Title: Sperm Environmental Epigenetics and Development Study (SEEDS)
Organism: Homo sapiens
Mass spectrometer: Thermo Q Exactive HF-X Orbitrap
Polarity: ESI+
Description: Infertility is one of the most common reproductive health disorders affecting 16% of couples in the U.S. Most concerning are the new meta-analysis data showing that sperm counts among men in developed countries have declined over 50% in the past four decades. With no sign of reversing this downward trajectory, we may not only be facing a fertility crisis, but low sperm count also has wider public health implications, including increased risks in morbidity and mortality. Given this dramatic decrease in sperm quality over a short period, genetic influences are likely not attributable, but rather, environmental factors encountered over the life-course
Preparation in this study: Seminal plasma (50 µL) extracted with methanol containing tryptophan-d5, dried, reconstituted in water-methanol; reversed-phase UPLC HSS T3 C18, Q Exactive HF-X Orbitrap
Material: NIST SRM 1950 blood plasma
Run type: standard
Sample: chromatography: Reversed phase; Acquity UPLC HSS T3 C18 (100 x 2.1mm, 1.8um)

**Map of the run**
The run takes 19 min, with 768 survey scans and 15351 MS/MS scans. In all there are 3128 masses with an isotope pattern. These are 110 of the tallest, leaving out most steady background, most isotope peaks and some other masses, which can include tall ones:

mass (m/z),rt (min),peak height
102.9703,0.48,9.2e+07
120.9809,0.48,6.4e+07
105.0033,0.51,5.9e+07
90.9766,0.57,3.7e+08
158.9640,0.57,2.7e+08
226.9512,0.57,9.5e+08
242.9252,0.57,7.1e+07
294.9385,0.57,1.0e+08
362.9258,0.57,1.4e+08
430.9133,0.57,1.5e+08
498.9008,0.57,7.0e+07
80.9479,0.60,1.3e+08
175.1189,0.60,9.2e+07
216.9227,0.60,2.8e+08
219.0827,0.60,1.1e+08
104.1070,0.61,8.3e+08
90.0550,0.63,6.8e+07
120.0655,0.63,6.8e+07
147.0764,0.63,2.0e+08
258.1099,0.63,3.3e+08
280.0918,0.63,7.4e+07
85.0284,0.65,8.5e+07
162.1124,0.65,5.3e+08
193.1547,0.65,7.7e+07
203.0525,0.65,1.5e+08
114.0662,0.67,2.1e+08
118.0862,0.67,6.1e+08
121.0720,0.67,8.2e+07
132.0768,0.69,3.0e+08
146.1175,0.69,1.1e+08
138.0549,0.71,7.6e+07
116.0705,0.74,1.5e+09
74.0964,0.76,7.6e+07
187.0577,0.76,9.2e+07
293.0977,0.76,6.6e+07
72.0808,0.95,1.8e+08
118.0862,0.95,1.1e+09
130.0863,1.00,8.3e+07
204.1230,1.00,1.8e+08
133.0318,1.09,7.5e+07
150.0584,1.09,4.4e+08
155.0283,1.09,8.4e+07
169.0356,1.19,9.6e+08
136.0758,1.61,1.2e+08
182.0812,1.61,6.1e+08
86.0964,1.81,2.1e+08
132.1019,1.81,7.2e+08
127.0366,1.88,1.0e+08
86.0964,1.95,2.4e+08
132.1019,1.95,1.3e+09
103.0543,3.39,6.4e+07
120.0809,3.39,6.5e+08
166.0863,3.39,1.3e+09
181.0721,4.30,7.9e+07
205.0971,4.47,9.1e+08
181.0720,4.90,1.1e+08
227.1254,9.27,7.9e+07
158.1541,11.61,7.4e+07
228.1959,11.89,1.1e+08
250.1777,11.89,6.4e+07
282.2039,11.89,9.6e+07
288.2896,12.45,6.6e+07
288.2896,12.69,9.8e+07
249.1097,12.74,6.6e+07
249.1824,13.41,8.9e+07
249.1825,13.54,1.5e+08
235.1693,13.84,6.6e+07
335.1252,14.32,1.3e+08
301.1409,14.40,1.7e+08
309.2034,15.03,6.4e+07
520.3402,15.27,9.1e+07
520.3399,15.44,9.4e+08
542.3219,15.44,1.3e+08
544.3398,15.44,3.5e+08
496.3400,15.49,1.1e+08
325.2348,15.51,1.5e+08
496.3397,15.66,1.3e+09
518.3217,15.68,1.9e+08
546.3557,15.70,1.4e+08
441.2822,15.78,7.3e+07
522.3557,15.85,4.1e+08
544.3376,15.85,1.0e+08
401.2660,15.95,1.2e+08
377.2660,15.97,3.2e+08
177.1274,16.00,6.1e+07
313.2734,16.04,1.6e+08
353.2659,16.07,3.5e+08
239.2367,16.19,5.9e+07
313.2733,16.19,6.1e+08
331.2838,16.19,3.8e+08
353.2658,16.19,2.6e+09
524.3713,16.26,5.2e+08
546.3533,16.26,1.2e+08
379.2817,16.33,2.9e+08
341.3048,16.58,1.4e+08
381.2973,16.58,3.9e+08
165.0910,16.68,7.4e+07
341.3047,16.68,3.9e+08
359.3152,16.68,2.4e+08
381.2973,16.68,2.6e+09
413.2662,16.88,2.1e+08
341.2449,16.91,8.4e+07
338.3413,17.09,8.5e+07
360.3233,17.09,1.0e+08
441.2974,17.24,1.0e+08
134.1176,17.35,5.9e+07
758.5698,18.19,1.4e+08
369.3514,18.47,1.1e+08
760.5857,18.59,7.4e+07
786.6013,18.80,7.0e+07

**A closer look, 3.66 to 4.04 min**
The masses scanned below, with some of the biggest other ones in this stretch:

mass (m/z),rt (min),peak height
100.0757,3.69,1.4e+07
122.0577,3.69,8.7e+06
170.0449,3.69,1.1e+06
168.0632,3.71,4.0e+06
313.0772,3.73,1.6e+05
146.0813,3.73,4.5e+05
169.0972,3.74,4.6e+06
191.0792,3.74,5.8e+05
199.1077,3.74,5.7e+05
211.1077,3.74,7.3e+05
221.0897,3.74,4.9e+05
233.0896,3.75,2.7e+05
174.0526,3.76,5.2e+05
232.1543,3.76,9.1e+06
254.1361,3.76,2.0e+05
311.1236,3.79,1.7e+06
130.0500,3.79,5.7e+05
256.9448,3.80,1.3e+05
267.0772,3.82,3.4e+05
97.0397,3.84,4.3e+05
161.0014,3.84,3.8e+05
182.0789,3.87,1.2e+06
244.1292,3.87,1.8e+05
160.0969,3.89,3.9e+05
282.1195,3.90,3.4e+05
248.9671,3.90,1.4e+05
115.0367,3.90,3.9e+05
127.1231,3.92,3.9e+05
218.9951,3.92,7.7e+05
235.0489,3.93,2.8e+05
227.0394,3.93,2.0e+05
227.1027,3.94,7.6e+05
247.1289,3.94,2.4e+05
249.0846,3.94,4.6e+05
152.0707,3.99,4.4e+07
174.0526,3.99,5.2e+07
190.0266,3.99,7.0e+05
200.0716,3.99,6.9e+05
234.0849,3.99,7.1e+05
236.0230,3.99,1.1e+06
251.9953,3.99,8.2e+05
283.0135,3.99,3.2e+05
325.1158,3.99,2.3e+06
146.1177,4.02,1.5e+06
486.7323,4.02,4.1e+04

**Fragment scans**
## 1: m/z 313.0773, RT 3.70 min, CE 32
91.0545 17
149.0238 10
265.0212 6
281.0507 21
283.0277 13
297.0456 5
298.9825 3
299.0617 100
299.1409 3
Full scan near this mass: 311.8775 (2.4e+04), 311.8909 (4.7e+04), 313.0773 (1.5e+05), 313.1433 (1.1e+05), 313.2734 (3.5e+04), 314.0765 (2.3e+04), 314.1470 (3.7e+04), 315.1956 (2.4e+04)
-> Precursor loses CH4O to 281.0507. Low-mass fragments fit 91.0545 C7H7+.

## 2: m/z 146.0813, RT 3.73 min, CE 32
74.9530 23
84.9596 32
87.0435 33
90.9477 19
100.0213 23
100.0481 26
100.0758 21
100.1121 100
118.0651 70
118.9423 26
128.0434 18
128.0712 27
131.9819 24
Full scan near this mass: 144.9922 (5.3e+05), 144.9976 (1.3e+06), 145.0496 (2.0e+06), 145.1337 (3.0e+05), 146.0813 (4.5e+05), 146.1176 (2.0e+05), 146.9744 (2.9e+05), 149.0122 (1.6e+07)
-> Ion formula probably C6H12NO3+. Much of the strong signal is not assigned to this ion. The spectrum may be mixed.

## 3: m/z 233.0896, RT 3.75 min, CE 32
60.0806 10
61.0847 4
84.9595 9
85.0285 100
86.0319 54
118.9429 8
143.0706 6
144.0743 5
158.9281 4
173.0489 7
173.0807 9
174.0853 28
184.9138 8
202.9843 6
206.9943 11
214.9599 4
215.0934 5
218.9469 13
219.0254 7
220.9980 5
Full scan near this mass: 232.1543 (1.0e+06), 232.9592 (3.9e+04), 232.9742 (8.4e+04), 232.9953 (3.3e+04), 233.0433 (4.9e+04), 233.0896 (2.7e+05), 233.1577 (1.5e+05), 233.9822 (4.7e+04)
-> Ion formula C10H14N2NaO3+; adduct and structure open. This ion alone may not settle the call. The spectrum may be mixed.

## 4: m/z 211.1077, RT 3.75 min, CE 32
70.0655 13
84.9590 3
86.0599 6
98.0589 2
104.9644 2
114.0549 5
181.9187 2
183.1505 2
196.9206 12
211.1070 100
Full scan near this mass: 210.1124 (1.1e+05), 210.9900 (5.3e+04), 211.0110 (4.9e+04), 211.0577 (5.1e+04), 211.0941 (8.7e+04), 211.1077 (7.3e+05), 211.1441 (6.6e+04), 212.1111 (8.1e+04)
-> Ion formula C10H15N2O3+; adduct and structure open. Class: Carboxylic acids and derivatives.
Structure candidates for C10H14N2O3 [M+H]+, most likely first:
  Cyclic-Pro-hyp, O=C1C2CC(O)CN2C(=O)C2CCCN12: 43%
  other: 57%
Assigned peaks:
  211.1070 C10H15N2O3+ precursor
  114.0549 C5H8NO2+ (C5H7NO lost)
  86.0599 C4H8NO+ (C6H7NO2 lost)
  70.0655 C4H8N+ (C6H7NO3 lost)

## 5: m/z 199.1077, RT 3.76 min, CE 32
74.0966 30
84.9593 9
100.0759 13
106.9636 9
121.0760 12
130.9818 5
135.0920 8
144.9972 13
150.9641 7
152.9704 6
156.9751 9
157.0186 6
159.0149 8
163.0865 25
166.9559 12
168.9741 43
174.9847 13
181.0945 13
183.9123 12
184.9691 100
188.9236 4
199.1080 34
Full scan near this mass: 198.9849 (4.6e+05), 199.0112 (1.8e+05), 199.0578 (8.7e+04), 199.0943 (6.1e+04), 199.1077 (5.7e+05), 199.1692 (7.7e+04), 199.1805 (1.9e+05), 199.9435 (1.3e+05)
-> Ion formula C9H15N2O3+; adduct and structure open. This ion alone may not settle the call. The spectrum may be mixed.

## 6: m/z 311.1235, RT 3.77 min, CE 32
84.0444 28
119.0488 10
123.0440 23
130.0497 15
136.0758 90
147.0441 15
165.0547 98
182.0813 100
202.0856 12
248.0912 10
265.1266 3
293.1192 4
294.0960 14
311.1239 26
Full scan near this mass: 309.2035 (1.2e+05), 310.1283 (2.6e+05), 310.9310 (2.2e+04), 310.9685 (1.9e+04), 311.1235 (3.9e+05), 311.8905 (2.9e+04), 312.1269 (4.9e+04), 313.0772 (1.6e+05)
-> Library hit: Glutamyltyrosine; C14H18N2O6; [M+H]+; NC(CCC(=O)NC(Cc1ccc(O)cc1)C(=O)O)C(=O)O. (Organic acids and derivatives > Carboxylic acids and derivatives).
Assigned peaks:
  311.1239 C14H19N2O6+ precursor
  248.0912 C13H14NO4+ (CH5NO2 lost)
  202.0856 C12H12NO2+ (C2H7NO4 lost)
  182.0813 C9H12NO3+ (piece *NC(Cc1ccc(O)cc1)C(=O)O)
  165.0547 C9H9O3+ (piece *C(Cc1ccc(O)cc1)C(=O)O)
  147.0441 C9H7O2+ (C5H12N2O4 lost)
  136.0758 C8H10NO+ tyrosine immonium
  130.0497 C5H8NO3+ (piece *C(=O)CCC(N)C(=O)O)
  123.0440 C7H7O2+ (C7H12N2O4 lost)
  119.0488 C8H7O+ (C6H12N2O5 lost)
  84.0444 C4H6NO+

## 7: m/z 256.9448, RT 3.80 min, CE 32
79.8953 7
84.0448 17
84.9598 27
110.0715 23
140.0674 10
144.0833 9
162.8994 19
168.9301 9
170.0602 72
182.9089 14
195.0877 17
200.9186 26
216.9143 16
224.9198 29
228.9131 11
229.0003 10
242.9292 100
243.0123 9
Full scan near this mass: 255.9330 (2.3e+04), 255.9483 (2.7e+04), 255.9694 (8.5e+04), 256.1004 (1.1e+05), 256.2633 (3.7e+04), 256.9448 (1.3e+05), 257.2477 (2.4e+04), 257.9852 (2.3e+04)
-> Reads as inorganic or metal-containing ion. The spectrum may be mixed.

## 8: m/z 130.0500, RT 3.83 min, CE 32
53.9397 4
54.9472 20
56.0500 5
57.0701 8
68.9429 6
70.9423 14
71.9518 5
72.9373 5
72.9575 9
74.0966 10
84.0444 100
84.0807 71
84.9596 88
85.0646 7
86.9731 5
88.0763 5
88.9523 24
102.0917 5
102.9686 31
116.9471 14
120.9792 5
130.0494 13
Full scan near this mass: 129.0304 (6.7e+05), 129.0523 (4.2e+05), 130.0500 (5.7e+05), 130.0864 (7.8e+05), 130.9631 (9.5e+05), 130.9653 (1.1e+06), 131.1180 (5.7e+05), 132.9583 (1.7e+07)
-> Likely glutamic acid, NC(CCC(=O)O)C(=O)O (C5H9NO4, [M+H-H2O]+). The spectrum may be mixed.

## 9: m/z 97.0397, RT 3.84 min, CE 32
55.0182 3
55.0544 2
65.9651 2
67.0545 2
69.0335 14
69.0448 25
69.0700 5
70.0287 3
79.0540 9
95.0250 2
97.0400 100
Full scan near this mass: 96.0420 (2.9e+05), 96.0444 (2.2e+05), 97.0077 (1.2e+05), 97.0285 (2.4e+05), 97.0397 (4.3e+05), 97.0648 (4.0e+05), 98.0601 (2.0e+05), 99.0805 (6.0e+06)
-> C4H5N2O+; most likely C4H4N2O as [M+H]+. No structure assigned.
Structure candidates for C4H4N2O [M+H]+, most likely first:
  1H-imidazole-5-carbaldehyde, O=Cc1cnc[nH]1: 46%
  other: 54%
Assigned peaks:
  97.0400 C4H5N2O+ precursor
  70.0287 C3H4NO+ (HCN lost)
  69.0448 C3H5N2+ (CO lost)
  55.0182 C3H3O+ (CH2N2 lost)

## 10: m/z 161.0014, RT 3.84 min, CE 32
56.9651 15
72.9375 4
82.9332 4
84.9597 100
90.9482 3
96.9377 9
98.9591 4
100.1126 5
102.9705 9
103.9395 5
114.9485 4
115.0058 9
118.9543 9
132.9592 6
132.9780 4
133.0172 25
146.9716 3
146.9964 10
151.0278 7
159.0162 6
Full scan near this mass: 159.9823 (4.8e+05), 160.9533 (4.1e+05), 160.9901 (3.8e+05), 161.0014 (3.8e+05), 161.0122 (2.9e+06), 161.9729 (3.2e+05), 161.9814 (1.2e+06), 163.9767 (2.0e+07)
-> Reads as inorganic or metal-containing ion. The spectrum may be mixed.

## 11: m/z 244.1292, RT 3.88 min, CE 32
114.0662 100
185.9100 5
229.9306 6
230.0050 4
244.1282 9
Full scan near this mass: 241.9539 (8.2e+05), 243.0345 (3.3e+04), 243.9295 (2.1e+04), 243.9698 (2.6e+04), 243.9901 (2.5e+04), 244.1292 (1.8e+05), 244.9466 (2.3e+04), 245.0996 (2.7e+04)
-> Ion formula probably C10H18N3O4+. This ion alone may not settle the call.
Assigned peaks:
  244.1282 C10H18N3O4+ precursor
  114.0662 C4H8N3O+ (C6H10O3 lost)

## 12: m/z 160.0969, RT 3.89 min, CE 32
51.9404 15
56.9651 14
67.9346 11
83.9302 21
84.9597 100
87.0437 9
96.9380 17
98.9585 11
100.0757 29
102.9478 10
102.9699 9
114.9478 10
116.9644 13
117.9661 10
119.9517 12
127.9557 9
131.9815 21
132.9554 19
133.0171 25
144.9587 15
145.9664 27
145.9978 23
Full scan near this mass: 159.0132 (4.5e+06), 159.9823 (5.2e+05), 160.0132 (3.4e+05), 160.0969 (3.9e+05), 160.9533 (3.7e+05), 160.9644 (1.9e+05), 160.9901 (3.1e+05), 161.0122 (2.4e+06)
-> Ion formula probably C7H14NO3+. The call may need more than this one scan. Much of the strong signal is not assigned to this ion. The spectrum may be mixed.

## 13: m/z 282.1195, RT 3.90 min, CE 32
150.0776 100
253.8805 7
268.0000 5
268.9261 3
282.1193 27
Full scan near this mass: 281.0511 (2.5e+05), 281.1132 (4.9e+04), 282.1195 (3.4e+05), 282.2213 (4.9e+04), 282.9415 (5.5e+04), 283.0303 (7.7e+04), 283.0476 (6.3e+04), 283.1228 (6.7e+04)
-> Ion formula C11H16N5O4+; adduct and structure open. Class: Purine nucleosides.
Assigned peaks:
  282.1193 C11H16N5O4+ precursor
  150.0776 C6H8N5+ (C5H8O4 lost)

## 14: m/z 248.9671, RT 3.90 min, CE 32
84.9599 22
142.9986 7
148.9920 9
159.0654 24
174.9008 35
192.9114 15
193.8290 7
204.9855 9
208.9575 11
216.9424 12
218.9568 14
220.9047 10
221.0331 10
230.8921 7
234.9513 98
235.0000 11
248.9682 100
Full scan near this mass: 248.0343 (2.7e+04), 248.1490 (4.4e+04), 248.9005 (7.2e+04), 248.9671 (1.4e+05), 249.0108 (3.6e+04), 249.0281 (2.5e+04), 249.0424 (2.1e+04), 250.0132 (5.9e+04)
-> Reads as inorganic or metal-containing ion. The spectrum may be mixed.

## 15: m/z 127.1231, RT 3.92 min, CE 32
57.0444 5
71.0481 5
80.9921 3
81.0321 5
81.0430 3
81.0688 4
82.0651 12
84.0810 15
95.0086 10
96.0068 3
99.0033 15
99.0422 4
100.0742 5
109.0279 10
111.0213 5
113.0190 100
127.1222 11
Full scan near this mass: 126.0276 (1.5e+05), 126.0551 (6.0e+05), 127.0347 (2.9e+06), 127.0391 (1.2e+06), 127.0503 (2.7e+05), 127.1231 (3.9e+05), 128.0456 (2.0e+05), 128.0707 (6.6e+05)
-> Low-mass fragments fit 84.0810 C5H10N+, 82.0651 C5H8N+, 57.0444 C2H5N2+. The spectrum may be mixed.

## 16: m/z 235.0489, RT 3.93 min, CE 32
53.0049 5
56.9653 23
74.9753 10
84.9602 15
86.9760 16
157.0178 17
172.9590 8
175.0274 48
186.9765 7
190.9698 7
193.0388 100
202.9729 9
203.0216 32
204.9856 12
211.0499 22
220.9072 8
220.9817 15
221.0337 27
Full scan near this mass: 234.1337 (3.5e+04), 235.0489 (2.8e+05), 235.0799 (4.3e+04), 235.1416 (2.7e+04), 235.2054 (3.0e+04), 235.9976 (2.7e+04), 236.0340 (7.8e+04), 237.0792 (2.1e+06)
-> Reads as metal adduct ion.

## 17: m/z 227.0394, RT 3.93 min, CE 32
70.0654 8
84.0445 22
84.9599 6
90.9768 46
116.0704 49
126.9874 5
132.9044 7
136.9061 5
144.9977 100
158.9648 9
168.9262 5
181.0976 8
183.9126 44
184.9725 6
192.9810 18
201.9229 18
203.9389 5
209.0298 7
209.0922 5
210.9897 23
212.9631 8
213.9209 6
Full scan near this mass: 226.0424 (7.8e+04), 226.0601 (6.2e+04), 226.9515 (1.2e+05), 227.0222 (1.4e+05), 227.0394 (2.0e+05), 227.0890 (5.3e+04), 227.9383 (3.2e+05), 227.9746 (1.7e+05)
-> No confident match or formula. The spectrum may be mixed.

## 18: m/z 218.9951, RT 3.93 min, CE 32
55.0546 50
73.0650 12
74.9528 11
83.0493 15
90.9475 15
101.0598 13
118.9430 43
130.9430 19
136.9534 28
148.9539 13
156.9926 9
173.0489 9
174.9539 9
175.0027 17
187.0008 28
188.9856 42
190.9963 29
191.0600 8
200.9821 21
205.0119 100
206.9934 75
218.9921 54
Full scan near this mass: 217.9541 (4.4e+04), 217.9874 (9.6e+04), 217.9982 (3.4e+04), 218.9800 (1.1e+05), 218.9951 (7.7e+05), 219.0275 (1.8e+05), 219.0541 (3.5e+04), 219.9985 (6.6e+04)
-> Precursor loses CH2O to 188.9856. Low-mass fragments fit 83.0493 C5H7O+.

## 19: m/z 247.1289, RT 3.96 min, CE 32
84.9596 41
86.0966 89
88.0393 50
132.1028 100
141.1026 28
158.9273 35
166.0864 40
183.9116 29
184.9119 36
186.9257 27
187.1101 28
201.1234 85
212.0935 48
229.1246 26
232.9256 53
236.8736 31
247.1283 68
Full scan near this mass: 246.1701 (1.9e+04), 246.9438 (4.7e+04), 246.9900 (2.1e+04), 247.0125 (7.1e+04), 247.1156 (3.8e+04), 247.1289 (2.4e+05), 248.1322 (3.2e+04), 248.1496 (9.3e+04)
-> C10H19N2O5+; most likely C10H18N2O5 as [M+H]+. No structure assigned. This scan alone may not settle the call.
Structure candidates for C10H18N2O5 [M+H]+, most likely first:
  beta-Aspartylleucine, CC(C)CC(NC(=O)CC(N)C(=O)O)C(=O)O: 38%
  Asp-Ile, CCC(C)C(NC(=O)C(N)CC(=O)O)C(=O)O: 3%
  other: 59%
Assigned peaks:
  247.1283 C10H19N2O5+ precursor
  201.1234 C9H17N2O3+ (CH2O2 lost)
  166.0864 C9H12NO2+
  141.1026 C7H13N2O+ (C3H6O4 lost)
  132.1028 C6H14NO2+ (C4H5NO3 lost)
  88.0393 C3H6NO2+ (C7H13NO3 lost)
  86.0966 C5H12N+ (C5H7NO5 lost)

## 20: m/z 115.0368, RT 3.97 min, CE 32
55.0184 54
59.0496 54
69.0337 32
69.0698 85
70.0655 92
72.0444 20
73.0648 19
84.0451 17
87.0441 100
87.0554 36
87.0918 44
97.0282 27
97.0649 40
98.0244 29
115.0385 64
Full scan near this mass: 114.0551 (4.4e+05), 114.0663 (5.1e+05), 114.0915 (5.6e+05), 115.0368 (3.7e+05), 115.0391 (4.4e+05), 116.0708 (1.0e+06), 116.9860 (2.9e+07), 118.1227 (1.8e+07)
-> Low-mass fragments fit 97.0282 C5H5O2+, 59.0496 C3H7O+. The spectrum may be mixed.

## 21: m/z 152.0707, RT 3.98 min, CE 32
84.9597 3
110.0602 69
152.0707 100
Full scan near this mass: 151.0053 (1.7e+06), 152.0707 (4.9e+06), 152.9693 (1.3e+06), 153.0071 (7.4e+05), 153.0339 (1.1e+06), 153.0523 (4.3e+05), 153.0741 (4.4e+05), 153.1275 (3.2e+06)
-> Ion formula C8H10NO2+; adduct and structure open.
Assigned peaks:
  152.0707 C8H10NO2+ precursor
  110.0602 C6H8NO+ (C2H2O lost)

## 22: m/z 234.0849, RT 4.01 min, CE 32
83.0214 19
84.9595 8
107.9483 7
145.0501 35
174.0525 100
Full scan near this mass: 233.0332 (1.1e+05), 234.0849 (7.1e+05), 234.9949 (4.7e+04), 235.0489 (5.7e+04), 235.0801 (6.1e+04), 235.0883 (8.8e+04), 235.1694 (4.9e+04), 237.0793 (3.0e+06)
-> Formula candidates: C9H13N3NaO3+, score 0.10.

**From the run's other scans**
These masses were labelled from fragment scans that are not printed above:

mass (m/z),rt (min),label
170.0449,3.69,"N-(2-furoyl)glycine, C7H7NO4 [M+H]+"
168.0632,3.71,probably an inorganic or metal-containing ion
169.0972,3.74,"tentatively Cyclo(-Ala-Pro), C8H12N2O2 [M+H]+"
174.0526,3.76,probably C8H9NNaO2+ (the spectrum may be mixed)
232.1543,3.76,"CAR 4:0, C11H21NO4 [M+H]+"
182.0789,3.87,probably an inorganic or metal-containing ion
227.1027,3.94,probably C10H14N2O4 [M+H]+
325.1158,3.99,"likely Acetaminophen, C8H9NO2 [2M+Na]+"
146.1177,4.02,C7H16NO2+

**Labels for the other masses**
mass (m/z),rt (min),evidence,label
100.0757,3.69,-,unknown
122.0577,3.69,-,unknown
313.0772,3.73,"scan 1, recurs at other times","unknown (perhaps background, or a peak's tail)"
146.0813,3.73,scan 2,tentatively C6H12NO3+ (the spectrum may be mixed)
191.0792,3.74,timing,probably [M+Na]+ of the molecule that gives 169.0972 (tentatively Cyclo(-Ala-Pro))
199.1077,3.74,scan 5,probably C9H15N2O3+ (the spectrum may be mixed)
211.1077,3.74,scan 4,C10H15N2O3+
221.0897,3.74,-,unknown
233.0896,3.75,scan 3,probably C10H14N2NaO3+ (the spectrum may be mixed)
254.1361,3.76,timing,probably [M+Na]+ of the molecule that gives 232.1543 (CAR 4:0)
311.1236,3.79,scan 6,"putatively Glutamyltyrosine, C14H18N2O6 [M+H]+"
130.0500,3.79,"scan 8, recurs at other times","likely glutamic acid, C5H9NO4 [M+H-H2O]+ (the spectrum may be mixed) (perhaps background, or a peak's tail)"
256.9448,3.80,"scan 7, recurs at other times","probably an inorganic or metal-containing ion (perhaps background, or a peak's tail)"
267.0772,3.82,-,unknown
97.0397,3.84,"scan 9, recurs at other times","probably C4H4N2O [M+H]+ (perhaps background, or a peak's tail)"
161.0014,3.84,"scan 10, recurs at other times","probably an inorganic or metal-containing ion (perhaps background, or a peak's tail)"
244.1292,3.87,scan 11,tentatively C10H18N3O4+
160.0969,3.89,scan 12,tentatively C7H14NO3+ (the spectrum may be mixed)
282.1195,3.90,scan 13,C11H16N5O4+
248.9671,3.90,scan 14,probably an inorganic or metal-containing ion
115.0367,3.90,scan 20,unknown
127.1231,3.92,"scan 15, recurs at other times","unknown (perhaps background, or a peak's tail)"
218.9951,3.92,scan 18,unknown
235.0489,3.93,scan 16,probably a metal adduct ion
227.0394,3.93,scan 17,unknown
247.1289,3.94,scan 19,probably C10H18N2O5 [M+H]+
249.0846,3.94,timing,probably [M+Na]+ of the molecule that gives 227.1027 (C10H14N2O4)
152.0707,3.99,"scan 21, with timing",probably [M+H]+ of the molecule that gives 325.1158 (likely Acetaminophen)
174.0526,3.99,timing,probably [M+Na]+ of the molecule that gives 325.1158 (likely Acetaminophen)
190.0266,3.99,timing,probably [M+K]+ of the molecule that gives 325.1158 (likely Acetaminophen)
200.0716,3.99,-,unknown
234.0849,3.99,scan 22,unknown
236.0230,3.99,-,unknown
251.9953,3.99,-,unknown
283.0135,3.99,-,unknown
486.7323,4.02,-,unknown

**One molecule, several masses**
- At 3.74 min, 2 masses probably come from one molecule, tentatively Cyclo(-Ala-Pro) (C8H12N2O2): 169.0972 [M+H]+ and 191.0792 [M+Na]+.
- At 3.76 min, 2 masses probably come from one molecule, CAR 4:0 (C11H21NO4): 232.1543 [M+H]+ and 254.1361 [M+Na]+.
- At 3.94 min, 2 masses probably come from one molecule, C10H14N2O4: 227.1027 [M+H]+ and 249.0846 [M+Na]+.
- At 3.99 min, 4 masses probably come from one molecule, likely Acetaminophen (C8H9NO2): 325.1158 [2M+Na]+, 152.0707 [M+H]+, 174.0526 [M+Na]+ and 190.0266 [M+K]+.